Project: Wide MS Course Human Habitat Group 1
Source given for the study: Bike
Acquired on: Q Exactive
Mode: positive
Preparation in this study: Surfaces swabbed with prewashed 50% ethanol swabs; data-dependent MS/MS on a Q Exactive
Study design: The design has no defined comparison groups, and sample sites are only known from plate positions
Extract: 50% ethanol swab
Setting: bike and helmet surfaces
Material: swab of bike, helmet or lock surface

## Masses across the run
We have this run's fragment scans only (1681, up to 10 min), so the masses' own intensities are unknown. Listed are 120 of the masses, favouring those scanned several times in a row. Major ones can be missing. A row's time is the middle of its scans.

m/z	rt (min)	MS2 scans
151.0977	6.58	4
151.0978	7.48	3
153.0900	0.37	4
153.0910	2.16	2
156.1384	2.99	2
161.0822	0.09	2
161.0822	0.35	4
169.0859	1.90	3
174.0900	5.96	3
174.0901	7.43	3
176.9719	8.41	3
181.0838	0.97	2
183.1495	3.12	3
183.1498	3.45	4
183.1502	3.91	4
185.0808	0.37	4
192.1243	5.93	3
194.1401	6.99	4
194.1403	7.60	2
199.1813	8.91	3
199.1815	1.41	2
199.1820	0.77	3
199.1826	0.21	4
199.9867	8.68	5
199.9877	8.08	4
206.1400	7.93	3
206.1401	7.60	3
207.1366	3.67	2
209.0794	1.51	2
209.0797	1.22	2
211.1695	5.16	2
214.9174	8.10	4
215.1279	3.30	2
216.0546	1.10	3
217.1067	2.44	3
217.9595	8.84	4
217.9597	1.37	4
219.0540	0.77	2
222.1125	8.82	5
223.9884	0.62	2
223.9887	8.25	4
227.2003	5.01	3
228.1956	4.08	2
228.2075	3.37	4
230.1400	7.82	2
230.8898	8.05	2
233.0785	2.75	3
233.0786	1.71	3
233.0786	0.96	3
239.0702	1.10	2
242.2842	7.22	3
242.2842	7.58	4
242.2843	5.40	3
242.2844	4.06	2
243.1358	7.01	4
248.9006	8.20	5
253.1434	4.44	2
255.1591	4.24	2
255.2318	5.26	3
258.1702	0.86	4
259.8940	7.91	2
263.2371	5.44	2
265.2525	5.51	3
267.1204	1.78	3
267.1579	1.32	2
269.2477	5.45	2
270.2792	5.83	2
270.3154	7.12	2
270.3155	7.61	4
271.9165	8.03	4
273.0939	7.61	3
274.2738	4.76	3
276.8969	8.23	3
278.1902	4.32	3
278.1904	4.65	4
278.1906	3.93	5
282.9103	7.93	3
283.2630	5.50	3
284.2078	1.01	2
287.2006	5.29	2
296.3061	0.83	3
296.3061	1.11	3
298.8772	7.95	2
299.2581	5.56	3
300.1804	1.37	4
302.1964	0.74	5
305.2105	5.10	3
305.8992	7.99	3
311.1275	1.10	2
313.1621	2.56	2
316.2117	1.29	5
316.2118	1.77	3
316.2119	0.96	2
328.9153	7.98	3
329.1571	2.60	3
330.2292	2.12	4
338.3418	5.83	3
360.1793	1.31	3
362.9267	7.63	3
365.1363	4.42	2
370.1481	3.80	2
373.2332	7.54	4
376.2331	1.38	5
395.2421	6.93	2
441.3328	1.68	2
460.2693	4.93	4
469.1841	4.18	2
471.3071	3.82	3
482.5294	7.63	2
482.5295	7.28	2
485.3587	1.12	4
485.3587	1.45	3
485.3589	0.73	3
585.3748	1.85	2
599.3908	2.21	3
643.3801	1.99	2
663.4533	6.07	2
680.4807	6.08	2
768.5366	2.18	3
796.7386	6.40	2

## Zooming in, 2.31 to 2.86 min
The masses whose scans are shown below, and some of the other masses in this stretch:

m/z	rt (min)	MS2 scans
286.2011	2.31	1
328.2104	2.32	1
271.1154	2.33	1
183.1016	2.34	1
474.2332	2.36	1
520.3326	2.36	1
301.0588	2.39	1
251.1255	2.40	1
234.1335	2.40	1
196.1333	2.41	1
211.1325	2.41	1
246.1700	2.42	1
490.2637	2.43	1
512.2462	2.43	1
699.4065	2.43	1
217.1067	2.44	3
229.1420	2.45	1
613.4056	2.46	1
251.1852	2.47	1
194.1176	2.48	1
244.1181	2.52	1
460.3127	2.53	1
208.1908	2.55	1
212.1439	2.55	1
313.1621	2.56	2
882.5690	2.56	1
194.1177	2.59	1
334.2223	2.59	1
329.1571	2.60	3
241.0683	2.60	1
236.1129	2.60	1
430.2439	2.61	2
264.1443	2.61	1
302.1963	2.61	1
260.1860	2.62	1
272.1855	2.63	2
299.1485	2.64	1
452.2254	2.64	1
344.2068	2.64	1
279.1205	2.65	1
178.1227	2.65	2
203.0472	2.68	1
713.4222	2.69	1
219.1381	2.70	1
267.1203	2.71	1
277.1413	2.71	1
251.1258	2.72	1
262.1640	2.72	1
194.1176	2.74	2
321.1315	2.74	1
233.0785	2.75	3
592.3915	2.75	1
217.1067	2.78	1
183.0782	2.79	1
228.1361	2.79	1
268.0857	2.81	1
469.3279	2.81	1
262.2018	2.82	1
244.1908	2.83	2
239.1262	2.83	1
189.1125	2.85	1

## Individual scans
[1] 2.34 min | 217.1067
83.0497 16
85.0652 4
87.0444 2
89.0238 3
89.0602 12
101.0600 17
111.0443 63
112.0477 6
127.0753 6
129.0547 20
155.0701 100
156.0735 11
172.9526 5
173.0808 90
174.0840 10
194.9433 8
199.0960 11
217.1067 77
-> Composition C10H17O5+; not identified further.
Peaks: 83.0497 C5H7O+ loss of C5H10O4 | 85.0652 C5H9O+ loss of C5H8O4 | 89.0602 C4H9O2+ loss of C6H8O3 | 101.0600 C5H9O2+ loss of C5H8O3 | 111.0443 C6H7O2+ loss of C4H10O3 | 127.0753 C7H11O2+ loss of C3H6O3 | 129.0547 C6H9O3+ loss of C4H8O2 | 155.0701 C8H11O3+ loss of C2H6O2 | 173.0808 C8H13O4+ loss of C2H4O | 217.1067 precursor

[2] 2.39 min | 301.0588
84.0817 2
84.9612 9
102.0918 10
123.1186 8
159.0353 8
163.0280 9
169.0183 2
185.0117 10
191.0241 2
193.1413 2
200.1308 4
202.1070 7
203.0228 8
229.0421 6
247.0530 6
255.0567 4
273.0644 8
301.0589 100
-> Likely iron adduct ion: FeC9H17N4O4+.

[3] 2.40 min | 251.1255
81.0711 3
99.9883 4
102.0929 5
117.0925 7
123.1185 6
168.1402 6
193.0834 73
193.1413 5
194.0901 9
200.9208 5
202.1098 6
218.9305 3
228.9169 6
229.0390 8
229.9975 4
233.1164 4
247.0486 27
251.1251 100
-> Composition C12H20NaO4+; not identified further. Another ion of the same compound would help confirm this.
Peaks: 193.0834 C9H14NaO3+ loss of C3H6O | 233.1164 C12H18NaO3+ loss of H2O | 251.1251 precursor

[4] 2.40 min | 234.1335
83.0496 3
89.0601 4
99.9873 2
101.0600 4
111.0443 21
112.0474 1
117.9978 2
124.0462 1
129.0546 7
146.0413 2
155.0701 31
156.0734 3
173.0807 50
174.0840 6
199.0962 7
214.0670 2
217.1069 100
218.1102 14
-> Composition C10H20NO5+; not identified further.
Peaks: 89.0601 C4H9O2+ loss of C6H11NO3 | 111.0443 C6H7O2+ | 129.0546 C6H9O3+ loss of C4H11NO2 | 155.0701 C8H11O3+ | 173.0807 C8H13O4+ loss of C2H7NO | 199.0962 C10H15O4+ loss of H2O + NH3 | 217.1069 C10H17O5+ loss of NH3

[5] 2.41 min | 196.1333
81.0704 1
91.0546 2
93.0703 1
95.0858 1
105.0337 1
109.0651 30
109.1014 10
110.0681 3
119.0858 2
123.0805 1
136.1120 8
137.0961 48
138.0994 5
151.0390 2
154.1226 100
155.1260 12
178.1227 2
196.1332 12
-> Composition C11H18NO2+; not identified further.
Peaks: 109.0651 C7H9O+ loss of C4H9NO | 109.1014 C8H13+ loss of C3H5NO2 | 136.1120 C9H14N+ loss of C2H4O2 | 137.0961 C9H13O+ loss of C2H5NO | 154.1226 C9H16NO+ loss of C2H2O | 196.1332 precursor

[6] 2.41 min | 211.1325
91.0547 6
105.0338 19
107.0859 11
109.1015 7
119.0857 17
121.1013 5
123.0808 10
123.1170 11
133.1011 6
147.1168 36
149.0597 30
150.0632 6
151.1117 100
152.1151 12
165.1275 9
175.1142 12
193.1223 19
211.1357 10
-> Composition C12H19O3+; not identified further.
Peaks: 91.0547 C7H7+ loss of C5H12O3 | 105.0338 C7H5O+ | 107.0859 C8H11+ loss of C4H8O3 | 109.1015 C8H13+ loss of C4H6O3 | 119.0857 C9H11+ loss of C3H8O3 | 121.1013 C9H13+ loss of C3H6O3 | 123.0808 C8H11O+ loss of C4H8O2 | 123.1170 C9H15+ loss of C3H4O3 | 133.1011 C10H13+ loss of C2H6O3 | 147.1168 C11H15+ loss of CH2O2 + H2O | 149.0597 C9H9O2+ | 151.1117 C10H15O+ loss of C2H4O2 | 165.1275 C11H17O+ loss of CH2O2 | 193.1223 C12H17O2+ loss of H2O | 211.1357 precursor

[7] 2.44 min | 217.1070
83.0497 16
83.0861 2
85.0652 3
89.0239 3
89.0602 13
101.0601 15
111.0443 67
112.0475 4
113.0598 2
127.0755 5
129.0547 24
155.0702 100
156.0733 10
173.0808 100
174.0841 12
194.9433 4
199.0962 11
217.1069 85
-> Composition C10H17O5+; not identified further.
Peaks: 83.0497 C5H7O+ loss of C5H10O4 | 89.0602 C4H9O2+ loss of C6H8O3 | 101.0601 C5H9O2+ loss of C5H8O3 | 111.0443 C6H7O2+ loss of C4H10O3 | 127.0755 C7H11O2+ loss of C3H6O3 | 129.0547 C6H9O3+ loss of C4H8O2 | 155.0702 C8H11O3+ loss of C2H6O2 | 173.0808 C8H13O4+ loss of C2H4O | 199.0962 C10H15O4+ loss of H2O | 217.1069 precursor

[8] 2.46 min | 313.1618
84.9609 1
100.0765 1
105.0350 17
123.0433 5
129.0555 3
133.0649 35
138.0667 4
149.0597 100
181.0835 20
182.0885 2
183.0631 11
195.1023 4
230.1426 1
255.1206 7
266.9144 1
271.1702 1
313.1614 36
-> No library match. Formula candidates: C14H26NaO6+, score 0.09.

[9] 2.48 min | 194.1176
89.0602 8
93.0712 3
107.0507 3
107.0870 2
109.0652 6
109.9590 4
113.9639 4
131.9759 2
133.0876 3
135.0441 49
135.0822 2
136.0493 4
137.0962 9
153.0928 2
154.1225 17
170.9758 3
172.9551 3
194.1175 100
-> C11H16NO2+; most likely C11H15NO2 as [M+H]+. No structure assigned.
Peaks: 109.0652 C7H9O+ loss of C4H7NO | 135.0441 C8H7O2+ loss of C3H9N | 137.0962 C9H13O+ loss of C2H3NO | 194.1175 precursor

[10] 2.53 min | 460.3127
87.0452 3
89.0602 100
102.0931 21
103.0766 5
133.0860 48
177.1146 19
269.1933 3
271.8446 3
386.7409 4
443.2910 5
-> C20H46NO10+; most likely C20H42O10 as [M+NH4]+. No structure assigned.
Ranked candidates for C20H42O10 [M+NH4]+: OCCOCCOCCOCCOCCCCOCCOCCOCCOCCO, p=48% | PEG-10EO, CCOCCOCCOCCOCCOCCOCCOCCOCCOCCO, p=8% | other, p=44%
Peaks: 89.0602 C4H9O2+ | 103.0766 C5H11O2+ | 133.0860 C6H13O3+ | 177.1146 C11H15NO+•

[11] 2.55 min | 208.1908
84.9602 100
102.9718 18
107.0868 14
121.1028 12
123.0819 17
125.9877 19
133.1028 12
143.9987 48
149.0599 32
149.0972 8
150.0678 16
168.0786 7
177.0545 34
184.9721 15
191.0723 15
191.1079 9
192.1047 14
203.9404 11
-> Ion formula probably C10H26NO3+. The call may need more than this one scan. Some main peaks are unassigned, so the spectrum may be mixed.

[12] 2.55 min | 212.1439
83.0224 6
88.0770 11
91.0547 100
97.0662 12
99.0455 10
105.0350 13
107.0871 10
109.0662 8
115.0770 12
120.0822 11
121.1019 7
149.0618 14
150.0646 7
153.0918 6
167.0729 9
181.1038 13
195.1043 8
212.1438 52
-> Composition C15H18N+; not identified further.
Peaks: 91.0547 C7H7+ loss of C8H11N | 121.1019 C9H13+ loss of C6H5N | 212.1438 precursor

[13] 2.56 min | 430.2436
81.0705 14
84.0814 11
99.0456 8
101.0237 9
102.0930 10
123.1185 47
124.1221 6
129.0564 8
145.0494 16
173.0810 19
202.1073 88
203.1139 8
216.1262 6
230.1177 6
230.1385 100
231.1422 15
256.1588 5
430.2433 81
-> C21H36NO8+; most likely C21H35NO8 as [M+H]+. No structure assigned.
Ranked candidates for C21H35NO8 [M+H]+: CCOC(=O)CCC(=O)OCCN1C(C)(C)CC(OC(=O)CCC(=O)O)CC1(C)C (in silico), p=20% | other, p=80%
Peaks: 81.0705 C6H9+ | 84.0814 C5H10N+ | 101.0237 C4H5O3+ | 145.0494 C6H9O4+ | 173.0810 C8H13O4+ | 202.1073 C9H16NO4+ | 230.1177 C14H16NO2+ | 230.1385 C11H20NO4+ | 430.2433 precursor

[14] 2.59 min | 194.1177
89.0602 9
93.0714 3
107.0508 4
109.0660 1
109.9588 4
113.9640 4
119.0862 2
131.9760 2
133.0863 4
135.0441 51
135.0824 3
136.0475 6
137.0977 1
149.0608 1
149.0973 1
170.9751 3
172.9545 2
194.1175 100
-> Composition C11H16NO2+; not identified further.
Peaks: 135.0441 C8H7O2+ loss of C3H9N | 194.1175 precursor

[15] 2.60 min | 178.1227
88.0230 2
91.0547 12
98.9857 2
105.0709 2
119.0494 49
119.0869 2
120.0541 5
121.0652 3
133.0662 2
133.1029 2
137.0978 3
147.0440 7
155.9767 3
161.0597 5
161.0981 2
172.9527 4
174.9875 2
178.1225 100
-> Composition C11H16NO+; not identified further.
Peaks: 91.0547 C7H7+ loss of C4H9NO | 119.0494 C8H7O+ loss of C3H9N | 121.0652 C8H9O+ loss of C3H7N | 133.0662 C9H9O+ loss of C2H7N | 178.1225 precursor

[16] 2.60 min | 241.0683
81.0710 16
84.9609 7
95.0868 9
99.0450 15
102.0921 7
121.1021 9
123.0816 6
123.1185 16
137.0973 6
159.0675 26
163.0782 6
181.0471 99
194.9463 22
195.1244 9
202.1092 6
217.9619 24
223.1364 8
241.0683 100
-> C9H14NaO6+; most likely C9H14O6 as [M+Na]+. No structure assigned.
Peaks: 81.0710 C6H9+ loss of C3H5NaO6 | 95.0868 C7H11+ loss of C2H3NaO6 | 99.0450 C5H7O2+ loss of C4H7NaO4 | 123.0816 C8H11O+ loss of CH3NaO5 | 181.0471 C7H10NaO4+ loss of C2H4O2 | 241.0683 precursor

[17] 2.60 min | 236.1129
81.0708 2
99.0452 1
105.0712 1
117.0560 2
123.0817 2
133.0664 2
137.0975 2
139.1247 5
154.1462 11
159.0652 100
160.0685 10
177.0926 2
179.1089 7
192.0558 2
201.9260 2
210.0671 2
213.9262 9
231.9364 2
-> Comes out with scan 16, and together they fit one molecule, C9H14O6, as [M+Na]+ there and [M+NH4]+ here. So this ion is probably C9H18NO6+.
Peaks: 159.0652 C7H11O4+ loss of C2H7NO2

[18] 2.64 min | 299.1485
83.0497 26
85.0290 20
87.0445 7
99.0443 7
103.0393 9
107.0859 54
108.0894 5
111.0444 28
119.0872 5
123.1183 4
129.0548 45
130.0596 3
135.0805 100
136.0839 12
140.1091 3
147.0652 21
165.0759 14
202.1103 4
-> C15H23O6+; most likely C15H22O6 as [M+H]+. No structure assigned.
Ranked candidates for C15H22O6 [M+H]+: Cc1ccc(C2OCC(O)C(C(O)C(O)CO)O2)cc1C, p=17% | Cc1ccc(C2OC(CO)C(O)C(C(O)CO)O2)cc1C, p=8% | Cc1ccc(C2OCC(O)C(C(O)C(O)CO)O2)c(C)c1, p=6% | other, p=69%
Peaks: 83.0497 C5H7O+ | 85.0290 C4H5O2+ | 87.0445 C4H7O2+ | 99.0443 C5H7O2+ | 103.0393 C4H7O3+ loss of C11H16O3 | 107.0859 C8H11+ loss of C7H12O6 | 111.0444 C6H7O2+ loss of C9H16O4 | 129.0548 C6H9O3+ loss of C9H14O3 | 135.0805 C9H11O+ loss of C6H12O5 | 147.0652 C6H11O4+ loss of C9H12O2 | 165.0759 C6H13O5+ loss of C9H10O

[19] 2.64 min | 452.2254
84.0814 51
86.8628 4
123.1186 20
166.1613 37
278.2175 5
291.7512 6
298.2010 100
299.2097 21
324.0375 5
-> Appears at about the same time as scan 13, and together they fit one molecule, C21H35NO8, as [M+H]+ there and [M+Na]+ here. Tentatively COC(=O)CCC(=O)OCCN1C(C)(C)CC(OC(=O)CCC(=O)OC)CC1(C)C (C21H35NO8, [M+Na]+).
Ranked candidates for C21H35NO8 [M+Na]+: COC(=O)CCC(=O)OCCN1C(C)(C)CC(OC(=O)CCC(=O)OC)CC1(C)C, p=52% | other, p=48%
Peaks: 84.0814 C5H10N+ | 298.2010 C16H28NO4+ loss of C5H7NaO4

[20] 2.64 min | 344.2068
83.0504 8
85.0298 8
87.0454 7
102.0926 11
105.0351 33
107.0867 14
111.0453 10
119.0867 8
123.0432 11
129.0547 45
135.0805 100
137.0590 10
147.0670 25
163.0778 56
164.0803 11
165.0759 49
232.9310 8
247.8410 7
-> Ion formula probably C17H30NO6+. The call may need more than this one scan.
Peaks: 102.0926 C5H12NO+ | 107.0867 C8H11+ | 111.0453 C6H7O2+ | 119.0867 C9H11+ | 129.0547 C6H9O3+ | 135.0805 C9H11O+ | 165.0759 C6H13O5+ loss of C11H17NO

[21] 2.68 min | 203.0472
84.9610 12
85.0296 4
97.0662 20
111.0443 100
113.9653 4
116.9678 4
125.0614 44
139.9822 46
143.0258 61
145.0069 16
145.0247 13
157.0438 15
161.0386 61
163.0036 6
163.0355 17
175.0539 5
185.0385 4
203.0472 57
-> Ion formula probably C9H12ClO3+.

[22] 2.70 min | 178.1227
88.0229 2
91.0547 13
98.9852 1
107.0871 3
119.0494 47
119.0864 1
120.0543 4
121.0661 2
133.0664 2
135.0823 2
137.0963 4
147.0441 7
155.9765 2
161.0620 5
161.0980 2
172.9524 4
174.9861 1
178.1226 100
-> Composition C11H16NO+; not identified further.
Peaks: 91.0547 C7H7+ loss of C4H9NO | 119.0494 C8H7O+ loss of C3H9N | 121.0661 C8H9O+ loss of C3H7N | 137.0963 C9H13O+ loss of C2H3N | 178.1226 precursor

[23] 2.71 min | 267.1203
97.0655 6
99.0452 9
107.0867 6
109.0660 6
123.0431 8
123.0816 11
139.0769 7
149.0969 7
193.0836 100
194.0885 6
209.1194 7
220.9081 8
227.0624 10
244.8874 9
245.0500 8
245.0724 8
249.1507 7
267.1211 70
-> Composition C12H20NaO5+; not identified further. Another ion of the same compound would help confirm this.
Peaks: 97.0655 C6H9O+ loss of C6H11NaO4 | 99.0452 C5H7O2+ loss of C7H13NaO3 | 107.0867 C8H11+ loss of C4H9NaO5 | 109.0660 C7H9O+ loss of C5H11NaO4 | 123.0816 C8H11O+ loss of C4H9NaO4 | 149.0969 C10H13O+ | 193.0836 C9H14NaO3+ loss of C3H6O2 | 267.1211 precursor

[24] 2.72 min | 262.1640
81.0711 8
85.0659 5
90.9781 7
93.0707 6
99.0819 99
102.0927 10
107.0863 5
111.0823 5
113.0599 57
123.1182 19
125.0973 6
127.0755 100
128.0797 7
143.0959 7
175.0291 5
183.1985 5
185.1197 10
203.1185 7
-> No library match. No confident formula. Low-mass fragments fit 127.0755 C7H11O2+, 113.0599 C6H9O2+, 107.0863 C8H11+, 93.0707 C7H9+.

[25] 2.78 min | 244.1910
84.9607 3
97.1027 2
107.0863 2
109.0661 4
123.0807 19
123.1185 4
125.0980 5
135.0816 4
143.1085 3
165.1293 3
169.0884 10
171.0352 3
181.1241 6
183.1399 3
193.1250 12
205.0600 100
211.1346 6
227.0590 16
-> Ion formula probably C13H26NO3+. Some main peaks are unassigned, so the spectrum may be mixed.

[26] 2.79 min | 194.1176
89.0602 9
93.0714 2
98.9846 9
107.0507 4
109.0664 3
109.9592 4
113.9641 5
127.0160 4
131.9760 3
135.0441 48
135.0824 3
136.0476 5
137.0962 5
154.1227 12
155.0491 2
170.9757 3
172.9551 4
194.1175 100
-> C11H16NO2+; most likely C11H15NO2 as [M+H]+. No structure assigned.
Peaks: 135.0441 C8H7O2+ loss of C3H9N | 137.0962 C9H13O+ loss of C2H3NO | 194.1175 precursor

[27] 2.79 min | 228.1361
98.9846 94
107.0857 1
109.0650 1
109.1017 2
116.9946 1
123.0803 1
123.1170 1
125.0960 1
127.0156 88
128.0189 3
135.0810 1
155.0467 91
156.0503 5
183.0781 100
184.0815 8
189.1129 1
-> C8H23NO4P+; most likely C8H19O4P as [M+NH4]+. No structure assigned. Class: Organic phosphoric acids and derivatives.
Ranked candidates for C8H19O4P [M+NH4]+: butyl diethyl phosphate, CCCCOP(=O)(OCC)OCC, p=40% | diethyl 2-methylpropyl phosphate, CCOP(=O)(OCC)OCC(C)C, p=3% | other, p=57%
Peaks: 98.9846 H4O4P+ loss of C8H19N | 127.0156 C2H8O4P+ loss of C6H15N | 155.0467 C4H12O4P+ loss of C4H11N | 183.0781 C6H16O4P+ loss of C2H7N

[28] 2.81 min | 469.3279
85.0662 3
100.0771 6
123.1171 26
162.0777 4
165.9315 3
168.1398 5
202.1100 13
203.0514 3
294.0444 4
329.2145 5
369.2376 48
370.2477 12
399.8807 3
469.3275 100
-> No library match. No confident formula. Low-mass fragments fit 162.0777 C7H8N5+, 123.1171 C9H15+.

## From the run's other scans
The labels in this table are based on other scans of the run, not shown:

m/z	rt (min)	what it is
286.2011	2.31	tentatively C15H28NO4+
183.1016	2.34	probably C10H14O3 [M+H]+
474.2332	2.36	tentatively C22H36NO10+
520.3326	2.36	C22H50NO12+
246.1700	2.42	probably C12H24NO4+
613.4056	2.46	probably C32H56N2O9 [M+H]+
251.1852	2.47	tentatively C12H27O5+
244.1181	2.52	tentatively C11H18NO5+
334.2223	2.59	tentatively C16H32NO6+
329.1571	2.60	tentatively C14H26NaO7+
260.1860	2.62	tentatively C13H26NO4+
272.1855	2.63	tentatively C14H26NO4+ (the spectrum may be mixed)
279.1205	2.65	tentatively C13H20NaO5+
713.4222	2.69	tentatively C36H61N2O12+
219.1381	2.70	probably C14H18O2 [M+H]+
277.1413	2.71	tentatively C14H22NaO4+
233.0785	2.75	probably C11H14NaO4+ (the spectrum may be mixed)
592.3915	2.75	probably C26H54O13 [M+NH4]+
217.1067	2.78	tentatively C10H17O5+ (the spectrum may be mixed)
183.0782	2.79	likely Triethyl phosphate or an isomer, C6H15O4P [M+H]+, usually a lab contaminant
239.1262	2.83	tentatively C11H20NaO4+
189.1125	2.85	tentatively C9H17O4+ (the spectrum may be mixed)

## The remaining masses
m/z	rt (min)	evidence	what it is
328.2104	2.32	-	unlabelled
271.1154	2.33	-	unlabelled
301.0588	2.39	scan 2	probably an iron adduct ion
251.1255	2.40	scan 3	probably C12H20NaO4+
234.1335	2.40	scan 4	C10H20NO5+
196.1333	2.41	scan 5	C11H18NO2+
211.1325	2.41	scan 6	C12H19O3+
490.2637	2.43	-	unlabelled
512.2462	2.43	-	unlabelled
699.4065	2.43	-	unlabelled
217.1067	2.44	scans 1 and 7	C10H17O5+
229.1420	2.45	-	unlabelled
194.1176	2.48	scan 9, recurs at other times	probably C11H15NO2 [M+H]+ (perhaps background, or a peak's tail)
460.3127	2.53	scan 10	probably C20H42O10 [M+NH4]+
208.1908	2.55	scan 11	tentatively C10H26NO3+ (the spectrum may be mixed)
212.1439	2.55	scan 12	C15H18N+
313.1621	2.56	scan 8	unlabelled
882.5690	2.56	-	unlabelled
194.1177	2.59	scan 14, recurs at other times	C11H16NO2+ (perhaps background, or a peak's tail)
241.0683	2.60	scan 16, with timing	probably [M+Na]+ of the molecule that gives 236.1129 (C9H14O6)
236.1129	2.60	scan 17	probably C9H14O6 [M+NH4]+
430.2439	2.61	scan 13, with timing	probably [M+H]+ of the molecule that gives 452.2254 (C21H35NO8), usually a lab contaminant
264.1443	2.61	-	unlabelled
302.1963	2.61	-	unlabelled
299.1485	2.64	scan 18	probably C15H22O6 [M+H]+
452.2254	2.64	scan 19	tentatively COC(=O)CCC(=O)OCCN1C(C)(C)CC(OC(=O)CCC(=O)OC)CC1(C)C, C21H35NO8 [M+Na]+, usually a lab contaminant
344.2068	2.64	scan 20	tentatively C17H30NO6+
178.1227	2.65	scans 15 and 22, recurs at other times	C11H16NO+ (perhaps background, or a peak's tail)
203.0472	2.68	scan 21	tentatively C9H12ClO3+
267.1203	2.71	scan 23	probably C12H20NaO5+
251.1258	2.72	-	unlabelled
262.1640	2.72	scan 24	unlabelled
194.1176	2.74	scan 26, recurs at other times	probably C11H15NO2 [M+H]+ (perhaps background, or a peak's tail)
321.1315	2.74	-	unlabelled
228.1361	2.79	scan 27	probably C8H19O4P [M+NH4]+
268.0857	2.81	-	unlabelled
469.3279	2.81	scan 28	unlabelled
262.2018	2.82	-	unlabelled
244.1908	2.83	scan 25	tentatively C13H26NO3+ (the spectrum may be mixed)

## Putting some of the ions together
- At 2.60 min, 2 masses probably come from one molecule, C9H14O6: 236.1129 [M+NH4]+ and 241.0683 [M+Na]+.
- At 2.64 min, 2 masses probably come from one molecule, tentatively COC(=O)CCC(=O)OCCN1C(C)(C)CC(OC(=O)CCC(=O)OC)CC1(C)C (C21H35NO8), usually a lab contaminant: 452.2254 [M+Na]+ and 430.2439 [M+H]+.